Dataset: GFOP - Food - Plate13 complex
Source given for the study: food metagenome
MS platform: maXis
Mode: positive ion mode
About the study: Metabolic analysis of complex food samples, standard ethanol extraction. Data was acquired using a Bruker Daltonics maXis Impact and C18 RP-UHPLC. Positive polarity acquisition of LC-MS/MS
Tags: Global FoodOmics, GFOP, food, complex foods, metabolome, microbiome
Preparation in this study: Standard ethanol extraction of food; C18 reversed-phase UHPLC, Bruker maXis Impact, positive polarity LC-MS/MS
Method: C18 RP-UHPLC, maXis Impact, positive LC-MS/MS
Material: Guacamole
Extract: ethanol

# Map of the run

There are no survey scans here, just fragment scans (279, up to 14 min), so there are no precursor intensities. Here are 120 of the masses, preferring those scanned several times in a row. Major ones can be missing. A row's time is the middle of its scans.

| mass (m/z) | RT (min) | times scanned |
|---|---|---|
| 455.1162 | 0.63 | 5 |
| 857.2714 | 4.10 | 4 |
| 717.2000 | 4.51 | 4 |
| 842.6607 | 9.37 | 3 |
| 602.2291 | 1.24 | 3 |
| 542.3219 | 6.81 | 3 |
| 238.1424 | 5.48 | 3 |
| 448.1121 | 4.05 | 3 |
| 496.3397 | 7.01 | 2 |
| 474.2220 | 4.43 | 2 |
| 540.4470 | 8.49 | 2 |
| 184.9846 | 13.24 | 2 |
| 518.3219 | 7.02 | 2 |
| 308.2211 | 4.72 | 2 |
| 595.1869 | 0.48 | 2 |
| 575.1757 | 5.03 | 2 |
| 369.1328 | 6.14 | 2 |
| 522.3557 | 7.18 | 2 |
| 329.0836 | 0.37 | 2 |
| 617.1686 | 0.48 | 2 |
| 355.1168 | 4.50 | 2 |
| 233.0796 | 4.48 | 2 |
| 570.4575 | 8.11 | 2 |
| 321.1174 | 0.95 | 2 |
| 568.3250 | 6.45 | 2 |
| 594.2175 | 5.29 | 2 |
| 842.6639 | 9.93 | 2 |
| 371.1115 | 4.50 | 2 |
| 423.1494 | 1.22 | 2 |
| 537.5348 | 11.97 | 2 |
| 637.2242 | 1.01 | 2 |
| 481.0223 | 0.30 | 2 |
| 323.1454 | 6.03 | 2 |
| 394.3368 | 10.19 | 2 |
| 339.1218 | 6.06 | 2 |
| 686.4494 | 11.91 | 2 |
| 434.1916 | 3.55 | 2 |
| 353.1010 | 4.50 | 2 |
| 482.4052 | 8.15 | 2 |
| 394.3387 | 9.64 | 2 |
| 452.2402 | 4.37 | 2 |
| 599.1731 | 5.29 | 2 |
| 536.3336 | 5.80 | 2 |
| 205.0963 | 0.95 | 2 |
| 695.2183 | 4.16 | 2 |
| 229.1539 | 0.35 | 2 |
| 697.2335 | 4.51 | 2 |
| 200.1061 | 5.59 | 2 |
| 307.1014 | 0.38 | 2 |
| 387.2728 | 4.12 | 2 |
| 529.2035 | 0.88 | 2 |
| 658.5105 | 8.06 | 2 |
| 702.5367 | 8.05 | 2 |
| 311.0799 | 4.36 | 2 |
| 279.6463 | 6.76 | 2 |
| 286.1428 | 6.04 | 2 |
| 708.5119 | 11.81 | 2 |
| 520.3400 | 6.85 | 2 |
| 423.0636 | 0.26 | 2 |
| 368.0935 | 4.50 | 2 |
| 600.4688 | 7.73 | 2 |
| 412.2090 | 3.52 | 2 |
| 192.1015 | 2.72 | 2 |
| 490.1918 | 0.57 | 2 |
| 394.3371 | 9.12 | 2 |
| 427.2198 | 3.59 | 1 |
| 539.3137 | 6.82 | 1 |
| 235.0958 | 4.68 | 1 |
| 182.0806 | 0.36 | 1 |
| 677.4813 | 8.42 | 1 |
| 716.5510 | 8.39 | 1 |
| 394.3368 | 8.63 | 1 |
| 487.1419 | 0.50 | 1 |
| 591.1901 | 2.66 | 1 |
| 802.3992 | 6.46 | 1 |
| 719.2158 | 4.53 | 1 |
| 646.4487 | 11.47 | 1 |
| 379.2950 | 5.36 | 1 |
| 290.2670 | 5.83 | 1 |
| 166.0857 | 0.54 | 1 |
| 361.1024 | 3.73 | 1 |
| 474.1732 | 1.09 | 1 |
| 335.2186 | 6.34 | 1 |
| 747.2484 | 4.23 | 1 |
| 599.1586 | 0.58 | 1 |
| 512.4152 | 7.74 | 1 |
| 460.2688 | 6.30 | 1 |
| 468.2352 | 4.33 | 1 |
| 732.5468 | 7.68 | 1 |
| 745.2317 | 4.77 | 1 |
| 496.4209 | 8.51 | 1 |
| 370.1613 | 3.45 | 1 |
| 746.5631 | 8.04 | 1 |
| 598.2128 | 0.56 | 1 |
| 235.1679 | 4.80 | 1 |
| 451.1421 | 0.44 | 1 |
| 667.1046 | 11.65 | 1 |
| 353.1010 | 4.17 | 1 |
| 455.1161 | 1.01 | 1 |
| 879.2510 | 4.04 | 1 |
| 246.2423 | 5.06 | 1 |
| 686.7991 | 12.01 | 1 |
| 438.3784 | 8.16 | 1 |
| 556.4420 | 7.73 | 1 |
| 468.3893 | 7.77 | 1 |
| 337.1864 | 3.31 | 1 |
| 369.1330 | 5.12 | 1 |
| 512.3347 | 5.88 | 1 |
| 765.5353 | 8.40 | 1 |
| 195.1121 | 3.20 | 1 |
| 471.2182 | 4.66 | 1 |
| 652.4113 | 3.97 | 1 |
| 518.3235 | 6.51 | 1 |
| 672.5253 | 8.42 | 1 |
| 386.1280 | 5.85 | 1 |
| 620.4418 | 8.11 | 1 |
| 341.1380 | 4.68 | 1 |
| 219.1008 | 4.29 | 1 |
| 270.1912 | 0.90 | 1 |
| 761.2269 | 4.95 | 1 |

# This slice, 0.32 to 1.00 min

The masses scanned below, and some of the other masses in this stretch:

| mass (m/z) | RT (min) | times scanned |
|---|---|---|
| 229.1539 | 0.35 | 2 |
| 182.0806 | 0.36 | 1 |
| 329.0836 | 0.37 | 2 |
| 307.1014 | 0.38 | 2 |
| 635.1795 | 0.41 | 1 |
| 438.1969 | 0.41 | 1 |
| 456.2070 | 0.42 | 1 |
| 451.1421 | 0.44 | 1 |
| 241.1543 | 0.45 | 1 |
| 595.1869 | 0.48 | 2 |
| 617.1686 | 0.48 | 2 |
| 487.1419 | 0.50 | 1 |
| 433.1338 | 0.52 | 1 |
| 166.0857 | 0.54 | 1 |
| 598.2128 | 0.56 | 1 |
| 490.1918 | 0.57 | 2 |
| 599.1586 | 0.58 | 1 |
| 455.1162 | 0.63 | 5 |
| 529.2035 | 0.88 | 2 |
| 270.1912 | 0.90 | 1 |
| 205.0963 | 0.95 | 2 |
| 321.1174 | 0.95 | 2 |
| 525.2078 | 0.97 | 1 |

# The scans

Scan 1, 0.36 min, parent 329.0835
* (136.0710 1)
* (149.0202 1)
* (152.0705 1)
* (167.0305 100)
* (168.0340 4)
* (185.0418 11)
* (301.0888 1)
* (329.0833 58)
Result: Likely formula C12H18O9 ([M+Na]+, ion C12H18NaO9+).
Chance of each structure for C12H18O9 [M+Na]+:
0.06 CC1OC(CO)=C(OC2OC(CO)C(O)C(O)C2O)C1=O
0.04 Penicitriketo, CC(=O)C1(O)C=C(OC2OC(CO)C(O)C(O)C2O)CO1
0.03 CC1=C(OC2OC(CO)C(O)C(O)C2O)C(=O)C(O)CO1 (in silico)
0.87 not listed
Peak formulas, by exact mass:
m/z 167.0305 C6H8NaO4+
m/z 185.0418 C6H10NaO5+
m/z 329.0833 C12H18NaO9+ (precursor)

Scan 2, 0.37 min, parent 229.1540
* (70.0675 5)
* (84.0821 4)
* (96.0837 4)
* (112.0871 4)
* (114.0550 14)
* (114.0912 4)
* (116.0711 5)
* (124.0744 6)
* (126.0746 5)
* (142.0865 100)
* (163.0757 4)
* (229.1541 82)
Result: [M]+ of C11H21N2O3; best candidate, uncertain: Tmap, CC(C(=O)N1CCCC1C(=O)[O-])[N+](C)(C)C.
Chance of each structure:
0.67 Tmap, CC(C(=O)N1CCCC1C(=O)[O-])[N+](C)(C)C as [M]+
0.03 C[N+](C)(C)CCC(=O)N1CCCC1C(=O)O as [M]+ (in silico)
0.30 not listed
Peak formulas, by exact mass:
m/z 114.0550 C5H8NO2+
m/z 114.0912 C6H12NO+
m/z 116.0711 C5H10NO2+
m/z 124.0744 C7H10NO+
m/z 142.0865 C7H12NO2+ (loss of C4H9NO)
m/z 229.1541 C11H21N2O3+ (precursor)

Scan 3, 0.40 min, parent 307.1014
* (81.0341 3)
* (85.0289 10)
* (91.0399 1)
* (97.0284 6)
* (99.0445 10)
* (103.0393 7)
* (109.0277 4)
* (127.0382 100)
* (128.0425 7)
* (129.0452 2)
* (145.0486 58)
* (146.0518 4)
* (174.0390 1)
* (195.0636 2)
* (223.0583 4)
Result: Comes out with scan 1, and the two masses fit one molecule, C12H18O9, as [M+Na]+ there and [M+H]+ here. The ion is then C12H19O9+.
Peak formulas, by exact mass:
m/z 85.0289 C4H5O2+
m/z 97.0284 C5H5O2+
m/z 99.0445 C5H7O2+
m/z 103.0393 C4H7O3+
m/z 127.0382 C6H7O3+
m/z 145.0486 C6H9O4+
m/z 223.0583 C11H11O5+

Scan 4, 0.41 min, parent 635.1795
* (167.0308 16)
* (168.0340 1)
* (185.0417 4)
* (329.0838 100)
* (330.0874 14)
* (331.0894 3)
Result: Elutes with scan 1, and the two masses fit one molecule, C12H18O9, as [M+Na]+ there and [2M+Na]+ here. So this ion is probably C24H36NaO18+.
Peak formulas, by exact mass:
m/z 167.0308 C6H8NaO4+
m/z 185.0417 C6H10NaO5+

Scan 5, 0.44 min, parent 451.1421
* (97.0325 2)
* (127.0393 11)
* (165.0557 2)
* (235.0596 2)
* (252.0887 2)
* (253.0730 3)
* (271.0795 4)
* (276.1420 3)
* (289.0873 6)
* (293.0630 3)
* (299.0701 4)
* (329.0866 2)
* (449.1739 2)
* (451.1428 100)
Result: Tentative composition C16H28NaO13+.
Peak formulas, by exact mass:
m/z 127.0393 C6H7O3+
m/z 235.0596 C12H11O5+
m/z 271.0795 C10H16NaO7+
m/z 289.0873 C10H18NaO8+
m/z 293.0630 C14H13O7+
m/z 329.0866 C14H17O9+
m/z 451.1428 C16H28NaO13+ (precursor)

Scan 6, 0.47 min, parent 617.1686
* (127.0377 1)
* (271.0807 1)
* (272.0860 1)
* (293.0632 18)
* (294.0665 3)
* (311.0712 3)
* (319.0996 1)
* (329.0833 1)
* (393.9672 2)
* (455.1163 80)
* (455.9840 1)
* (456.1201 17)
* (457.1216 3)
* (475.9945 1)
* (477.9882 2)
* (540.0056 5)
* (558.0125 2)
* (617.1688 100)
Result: Tentative composition C24H34NaO17+.
Peak formulas, by exact mass:
m/z 293.0632 C12H14NaO7+
m/z 617.1688 C24H34NaO17+ (precursor)

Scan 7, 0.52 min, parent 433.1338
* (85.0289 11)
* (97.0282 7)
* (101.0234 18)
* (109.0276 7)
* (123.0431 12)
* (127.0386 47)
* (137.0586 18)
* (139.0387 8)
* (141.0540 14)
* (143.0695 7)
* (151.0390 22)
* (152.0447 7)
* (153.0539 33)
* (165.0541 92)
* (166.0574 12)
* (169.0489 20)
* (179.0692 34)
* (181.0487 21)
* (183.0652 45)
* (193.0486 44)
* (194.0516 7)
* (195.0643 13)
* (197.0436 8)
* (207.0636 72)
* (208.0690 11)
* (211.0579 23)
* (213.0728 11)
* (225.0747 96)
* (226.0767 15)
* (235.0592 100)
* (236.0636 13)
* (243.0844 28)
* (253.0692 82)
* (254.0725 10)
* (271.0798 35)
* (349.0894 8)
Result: Tentative composition C18H25O12+.
Peak formulas, by exact mass:
m/z 85.0289 C4H5O2+
m/z 97.0282 C5H5O2+
m/z 101.0234 C4H5O3+
m/z 109.0276 C6H5O2+
m/z 123.0431 C7H7O2+
m/z 127.0386 C6H7O3+
m/z 137.0586 C8H9O2+
m/z 139.0387 C7H7O3+
m/z 141.0540 C7H9O3+
m/z 143.0695 C7H11O3+
m/z 151.0390 C8H7O3+
m/z 153.0539 C8H9O3+
m/z 165.0541 C9H9O3+
m/z 169.0489 C8H9O4+
m/z 179.0692 C10H11O3+
m/z 181.0487 C9H9O4+
m/z 183.0652 C9H11O4+
m/z 193.0486 C10H9O4+
m/z 195.0643 C10H11O4+
m/z 197.0436 C9H9O5+
m/z 207.0636 C11H11O4+
m/z 225.0747 C11H13O5+
m/z 235.0592 C12H11O5+
m/z 243.0844 C11H15O6+
m/z 253.0692 C12H13O6+
m/z 271.0798 C12H15O7+
m/z 349.0894 C17H17O8+

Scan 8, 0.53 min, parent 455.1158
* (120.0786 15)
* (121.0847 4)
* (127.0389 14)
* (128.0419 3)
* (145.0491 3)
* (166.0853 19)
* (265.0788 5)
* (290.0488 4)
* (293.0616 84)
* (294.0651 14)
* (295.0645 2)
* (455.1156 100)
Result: Likely formula C18H24O12 ([M+Na]+, ion C18H24NaO12+).
Chance of each structure for C18H24O12 [M+Na]+:
0.23 Griselinoside, COC(=O)C1=COC(OC2OC(CO)C(O)C(O)C2O)C2C(C(=O)OC)CC(=O)C12
0.08 Asperulosidic acid, CC(=O)OCC1=CC(O)C2C(C(=O)O)=COC(OC3OC(CO)C(O)C(O)C3O)C12
0.69 not listed
Peak formulas, by exact mass:
m/z 127.0389 C6H7O3+
m/z 293.0616 C12H14NaO7+
m/z 455.1156 C18H24NaO12+ (precursor)

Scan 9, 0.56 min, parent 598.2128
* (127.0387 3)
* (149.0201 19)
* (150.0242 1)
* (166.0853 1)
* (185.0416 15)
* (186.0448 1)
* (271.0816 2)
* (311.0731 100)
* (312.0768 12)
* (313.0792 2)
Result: Tentative composition C27H36NO14+.

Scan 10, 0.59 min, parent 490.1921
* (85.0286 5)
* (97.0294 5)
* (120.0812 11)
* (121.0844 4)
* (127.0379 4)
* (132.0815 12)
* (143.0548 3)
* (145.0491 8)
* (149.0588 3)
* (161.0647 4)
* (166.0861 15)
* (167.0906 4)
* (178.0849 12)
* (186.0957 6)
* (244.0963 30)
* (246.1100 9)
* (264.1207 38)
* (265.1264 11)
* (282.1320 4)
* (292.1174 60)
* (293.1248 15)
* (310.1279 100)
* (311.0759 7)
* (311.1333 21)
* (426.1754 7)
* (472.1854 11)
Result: Likely formula C21H31NO12 ([M+H]+, ion C21H32NO12+). Likely class: Carboxylic acids and derivatives.
Chance of each structure for C21H31NO12 [M+H]+:
0.24 O=C(O)C(Cc1ccccc1)NCC1(O)OCC(O)C(OC2OC(CO)C(O)C(O)C2O)C1O
0.06 O=C(O)C(Cc1ccccc1)NCC1(O)OC(CO)C(OC2OC(CO)C(O)C(O)C2O)C1O (in silico)
0.70 not listed
Peak formulas, by exact mass:
m/z 85.0286 C4H5O2+
m/z 120.0812 C8H10N+
m/z 145.0491 C6H9O4+
m/z 166.0861 C9H12NO2+
m/z 178.0849 C10H12NO2+
m/z 244.0963 C14H14NO3+
m/z 264.1207 C14H18NO4+
m/z 292.1174 C15H18NO5+
m/z 293.1248 C15H19NO5+•
m/z 310.1279 C15H20NO6+
m/z 311.0759 C14H15O8+
m/z 426.1754 C20H28NO9+ (loss of CH2O2 + H2O)

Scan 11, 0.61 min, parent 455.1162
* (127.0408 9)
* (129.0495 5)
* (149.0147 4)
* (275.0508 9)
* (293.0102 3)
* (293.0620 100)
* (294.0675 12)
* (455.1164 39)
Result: Likely formula C18H24O12 ([M+Na]+, ion C18H24NaO12+).
Chance of each structure for C18H24O12 [M+Na]+:
0.24 Griselinoside, COC(=O)C1=COC(OC2OC(CO)C(O)C(O)C2O)C2C(C(=O)OC)CC(=O)C12
0.08 Asperulosidic acid, CC(=O)OCC1=CC(O)C2C(C(=O)O)=COC(OC3OC(CO)C(O)C(O)C3O)C12
0.68 not listed
Peak formulas, by exact mass:
m/z 275.0508 C12H12NaO6+
m/z 293.0620 C12H14NaO7+
m/z 455.1164 C18H24NaO12+ (precursor)

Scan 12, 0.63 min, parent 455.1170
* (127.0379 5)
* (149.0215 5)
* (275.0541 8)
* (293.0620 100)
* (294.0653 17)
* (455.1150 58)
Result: Likely formula C18H24O12 ([M+Na]+, ion C18H24NaO12+).
Chance of each structure for C18H24O12 [M+Na]+:
0.24 Griselinoside, COC(=O)C1=COC(OC2OC(CO)C(O)C(O)C2O)C2C(C(=O)OC)CC(=O)C12
0.08 Asperulosidic acid, CC(=O)OCC1=CC(O)C2C(C(=O)O)=COC(OC3OC(CO)C(O)C(O)C3O)C12
0.68 not listed
Peak formulas, by exact mass:
m/z 127.0379 C6H7O3+
m/z 149.0215 C6H6NaO3+
m/z 293.0620 C12H14NaO7+
m/z 455.1150 C18H24NaO12+ (precursor)

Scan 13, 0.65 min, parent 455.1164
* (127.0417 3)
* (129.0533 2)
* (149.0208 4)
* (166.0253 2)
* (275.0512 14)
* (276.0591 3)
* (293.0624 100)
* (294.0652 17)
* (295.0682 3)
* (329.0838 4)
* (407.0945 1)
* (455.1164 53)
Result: Likely formula C18H24O12 ([M+Na]+, ion C18H24NaO12+).
Chance of each structure for C18H24O12 [M+Na]+:
0.24 Griselinoside, COC(=O)C1=COC(OC2OC(CO)C(O)C(O)C2O)C2C(C(=O)OC)CC(=O)C12
0.08 Asperulosidic acid, CC(=O)OCC1=CC(O)C2C(C(=O)O)=COC(OC3OC(CO)C(O)C(O)C3O)C12
0.68 not listed
Peak formulas, by exact mass:
m/z 275.0512 C12H12NaO6+
m/z 293.0624 C12H14NaO7+
m/z 455.1164 C18H24NaO12+ (precursor)

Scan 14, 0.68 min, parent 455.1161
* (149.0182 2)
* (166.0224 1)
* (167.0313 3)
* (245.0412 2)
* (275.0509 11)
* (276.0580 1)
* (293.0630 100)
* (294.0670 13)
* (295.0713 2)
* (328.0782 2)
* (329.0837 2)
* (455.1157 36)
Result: Likely formula C18H24O12 ([M+Na]+, ion C18H24NaO12+).
Chance of each structure for C18H24O12 [M+Na]+:
0.29 Griselinoside, COC(=O)C1=COC(OC2OC(CO)C(O)C(O)C2O)C2C(C(=O)OC)CC(=O)C12
0.10 Asperulosidic acid, CC(=O)OCC1=CC(O)C2C(C(=O)O)=COC(OC3OC(CO)C(O)C(O)C3O)C12
0.61 not listed
Peak formulas, by exact mass:
m/z 275.0509 C12H12NaO6+
m/z 293.0630 C12H14NaO7+
m/z 455.1157 C18H24NaO12+ (precursor)

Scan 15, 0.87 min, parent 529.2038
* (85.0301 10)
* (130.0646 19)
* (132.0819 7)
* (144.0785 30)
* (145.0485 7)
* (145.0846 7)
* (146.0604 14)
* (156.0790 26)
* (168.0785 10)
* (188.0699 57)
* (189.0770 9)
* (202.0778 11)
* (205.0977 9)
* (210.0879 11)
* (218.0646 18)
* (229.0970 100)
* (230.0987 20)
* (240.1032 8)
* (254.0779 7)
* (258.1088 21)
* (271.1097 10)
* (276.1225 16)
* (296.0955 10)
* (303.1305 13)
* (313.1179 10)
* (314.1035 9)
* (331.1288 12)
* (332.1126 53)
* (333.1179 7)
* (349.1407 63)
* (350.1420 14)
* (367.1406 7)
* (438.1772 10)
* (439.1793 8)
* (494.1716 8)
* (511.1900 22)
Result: Likely formula C23H32N2O12 ([M+H]+, ion C23H33N2O12+).
Peak formulas, by exact mass:
m/z 130.0646 C9H8N+
m/z 145.0485 C6H9O4+
m/z 146.0604 C9H8NO+
m/z 188.0699 C11H10NO2+
m/z 202.0778 C16H10+•
m/z 205.0977 C11H13N2O2+
m/z 210.0879 C11H14O4+•
m/z 218.0646 C8H12NO6+
m/z 229.0970 C13H13N2O2+
m/z 258.1088 C12H18O6+•
m/z 271.1097 C20H15O+
m/z 276.1225 C15H18NO4+
m/z 296.0955 C10H18NO9+
m/z 303.1305 C13H21NO7+•
m/z 331.1288 C17H19N2O5+
m/z 332.1126 C17H18NO6+
m/z 438.1772 C21H28NO9+ (loss of C2H5NO3)
m/z 511.1900 C23H31N2O11+ (loss of H2O)

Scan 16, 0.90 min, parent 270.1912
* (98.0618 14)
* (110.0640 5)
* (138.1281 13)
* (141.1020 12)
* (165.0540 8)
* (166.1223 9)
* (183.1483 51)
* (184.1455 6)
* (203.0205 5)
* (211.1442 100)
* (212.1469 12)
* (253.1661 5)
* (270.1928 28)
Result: [M+H]+ of C12H23N5O2; a weak lead is cyclo(L-Leu-Arg), CC(C)CC1NC(=O)C(CCCNC(=N)N)NC1=O or something close to it. Likely class: Carboxylic acids and derivatives.
Chance of each structure for C12H23N5O2 [M+H]+:
0.36 cyclo(L-Leu-Arg), CC(C)CC1NC(=O)C(CCCNC(=N)N)NC1=O
0.08 CCC(C)C1NC(=O)C(CCCNC(=N)N)NC1=O (in silico)
0.56 not listed
Peak formulas, by exact mass:
m/z 138.1281 C9H16N+
m/z 141.1020 C7H13N2O+
m/z 166.1223 C10H16NO+
m/z 183.1483 C10H19N2O+ (loss of C2H5N3O)
m/z 211.1442 C11H19N2O2+ (loss of CH5N3)
m/z 253.1661 C12H21N4O2+ (loss of NH3)
m/z 270.1928 C12H24N5O2+ (precursor)

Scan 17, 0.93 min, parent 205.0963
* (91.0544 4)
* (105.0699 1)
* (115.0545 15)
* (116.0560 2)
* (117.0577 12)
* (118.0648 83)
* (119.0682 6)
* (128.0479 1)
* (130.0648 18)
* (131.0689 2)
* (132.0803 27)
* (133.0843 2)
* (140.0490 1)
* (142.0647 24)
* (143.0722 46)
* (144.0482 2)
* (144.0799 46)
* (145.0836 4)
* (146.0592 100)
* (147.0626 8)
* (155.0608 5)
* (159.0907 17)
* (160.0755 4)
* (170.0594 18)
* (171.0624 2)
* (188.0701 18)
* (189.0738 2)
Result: Level 2: Tryptophan | C11H12N2O2 | [M+H]+ | NC(Cc1c[nH]c2ccccc12)C(=O)O. (Organoheterocyclic compounds / Indoles and derivatives).
Peak formulas, by exact mass:
m/z 91.0544 C7H7+
m/z 115.0545 C9H7+ (loss of C2H6N2O2)
m/z 117.0577 C8H7N+•
m/z 118.0648 C8H8N+ (loss of C3H5NO2)
m/z 130.0648 C9H8N+ indolylmethyl (quinolinium)
m/z 132.0803 C9H10N+ (loss of C2H3NO2)
m/z 142.0647 C10H8N+ (loss of CH5NO2)
m/z 143.0722 C10H9N+•
m/z 144.0799 C10H10N+ (loss of CH3NO2)
m/z 146.0592 C9H8NO+ (loss of C2H5NO)
m/z 159.0907 C10H11N2+ tryptophan immonium
m/z 170.0594 C11H8NO+ (loss of H2O + NH3)
m/z 188.0701 C11H10NO2+ (loss of NH3)

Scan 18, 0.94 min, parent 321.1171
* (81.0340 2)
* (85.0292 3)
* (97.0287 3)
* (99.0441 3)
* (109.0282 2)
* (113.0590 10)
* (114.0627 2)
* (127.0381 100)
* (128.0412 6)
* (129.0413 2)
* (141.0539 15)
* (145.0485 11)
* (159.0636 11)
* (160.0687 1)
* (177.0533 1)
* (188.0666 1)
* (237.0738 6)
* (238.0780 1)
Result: Tentative composition C13H21O9+.
Peak formulas, by exact mass:
m/z 113.0590 C6H9O2+
m/z 127.0381 C6H7O3+
m/z 141.0539 C7H9O3+
m/z 145.0485 C6H9O4+
m/z 237.0738 C12H13O5+

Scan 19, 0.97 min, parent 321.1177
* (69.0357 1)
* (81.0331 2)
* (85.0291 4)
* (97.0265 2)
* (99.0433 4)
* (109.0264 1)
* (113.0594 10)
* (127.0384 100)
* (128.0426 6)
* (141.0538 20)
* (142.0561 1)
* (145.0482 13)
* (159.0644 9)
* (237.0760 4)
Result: Tentative composition C13H21O9+.
Peak formulas, by exact mass:
m/z 85.0291 C4H5O2+
m/z 113.0594 C6H9O2+
m/z 127.0384 C6H7O3+
m/z 141.0538 C7H9O3+
m/z 145.0482 C6H9O4+
m/z 159.0644 C7H11O4+

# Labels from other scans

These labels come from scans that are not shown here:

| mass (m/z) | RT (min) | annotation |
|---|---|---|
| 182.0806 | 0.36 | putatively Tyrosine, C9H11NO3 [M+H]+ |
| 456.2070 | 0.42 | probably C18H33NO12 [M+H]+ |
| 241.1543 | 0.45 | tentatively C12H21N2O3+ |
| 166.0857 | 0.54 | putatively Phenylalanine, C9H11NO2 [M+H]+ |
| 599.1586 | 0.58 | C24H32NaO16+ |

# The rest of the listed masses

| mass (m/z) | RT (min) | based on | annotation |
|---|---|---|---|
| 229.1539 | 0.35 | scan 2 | tentatively Tmap, C11H21N2O3 [M]+ |
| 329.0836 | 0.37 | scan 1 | probably C12H18O9 [M+Na]+ |
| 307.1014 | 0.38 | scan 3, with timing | probably [M+H]+ of the molecule that gives 329.0836 (C12H18O9) |
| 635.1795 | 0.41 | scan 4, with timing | probably [2M+Na]+ of the molecule that gives 329.0836 (C12H18O9) |
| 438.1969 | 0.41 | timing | probably [M+H-H2O]+ of the molecule that gives 456.2070 (C18H33NO12) |
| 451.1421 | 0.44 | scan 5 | tentatively C16H28NaO13+ |
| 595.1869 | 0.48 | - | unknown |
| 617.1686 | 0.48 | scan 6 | tentatively C24H34NaO17+ |
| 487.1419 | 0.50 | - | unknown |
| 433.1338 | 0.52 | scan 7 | tentatively C18H25O12+ |
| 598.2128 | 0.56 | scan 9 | tentatively C27H36NO14+ |
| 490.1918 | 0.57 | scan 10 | probably C21H31NO12 [M+H]+ |
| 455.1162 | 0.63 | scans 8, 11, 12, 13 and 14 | probably C18H24O12 [M+Na]+ |
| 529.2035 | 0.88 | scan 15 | probably C23H32N2O12 [M+H]+ |
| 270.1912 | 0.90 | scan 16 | tentatively cyclo(L-Leu-Arg) or an isomer, C12H23N5O2 [M+H]+ |
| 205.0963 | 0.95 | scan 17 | putatively Tryptophan, C11H12N2O2 [M+H]+ |
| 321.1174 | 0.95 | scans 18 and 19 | tentatively C13H21O9+ |
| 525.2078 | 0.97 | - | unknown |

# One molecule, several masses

- At 0.37 min, 3 masses probably come from one molecule, C12H18O9: 329.0836 [M+Na]+, 307.1014 [M+H]+ and 635.1795 [2M+Na]+.
- At 0.42 min, 2 masses probably come from one molecule, C18H33NO12: 456.2070 [M+H]+ and 438.1969 [M+H-H2O]+.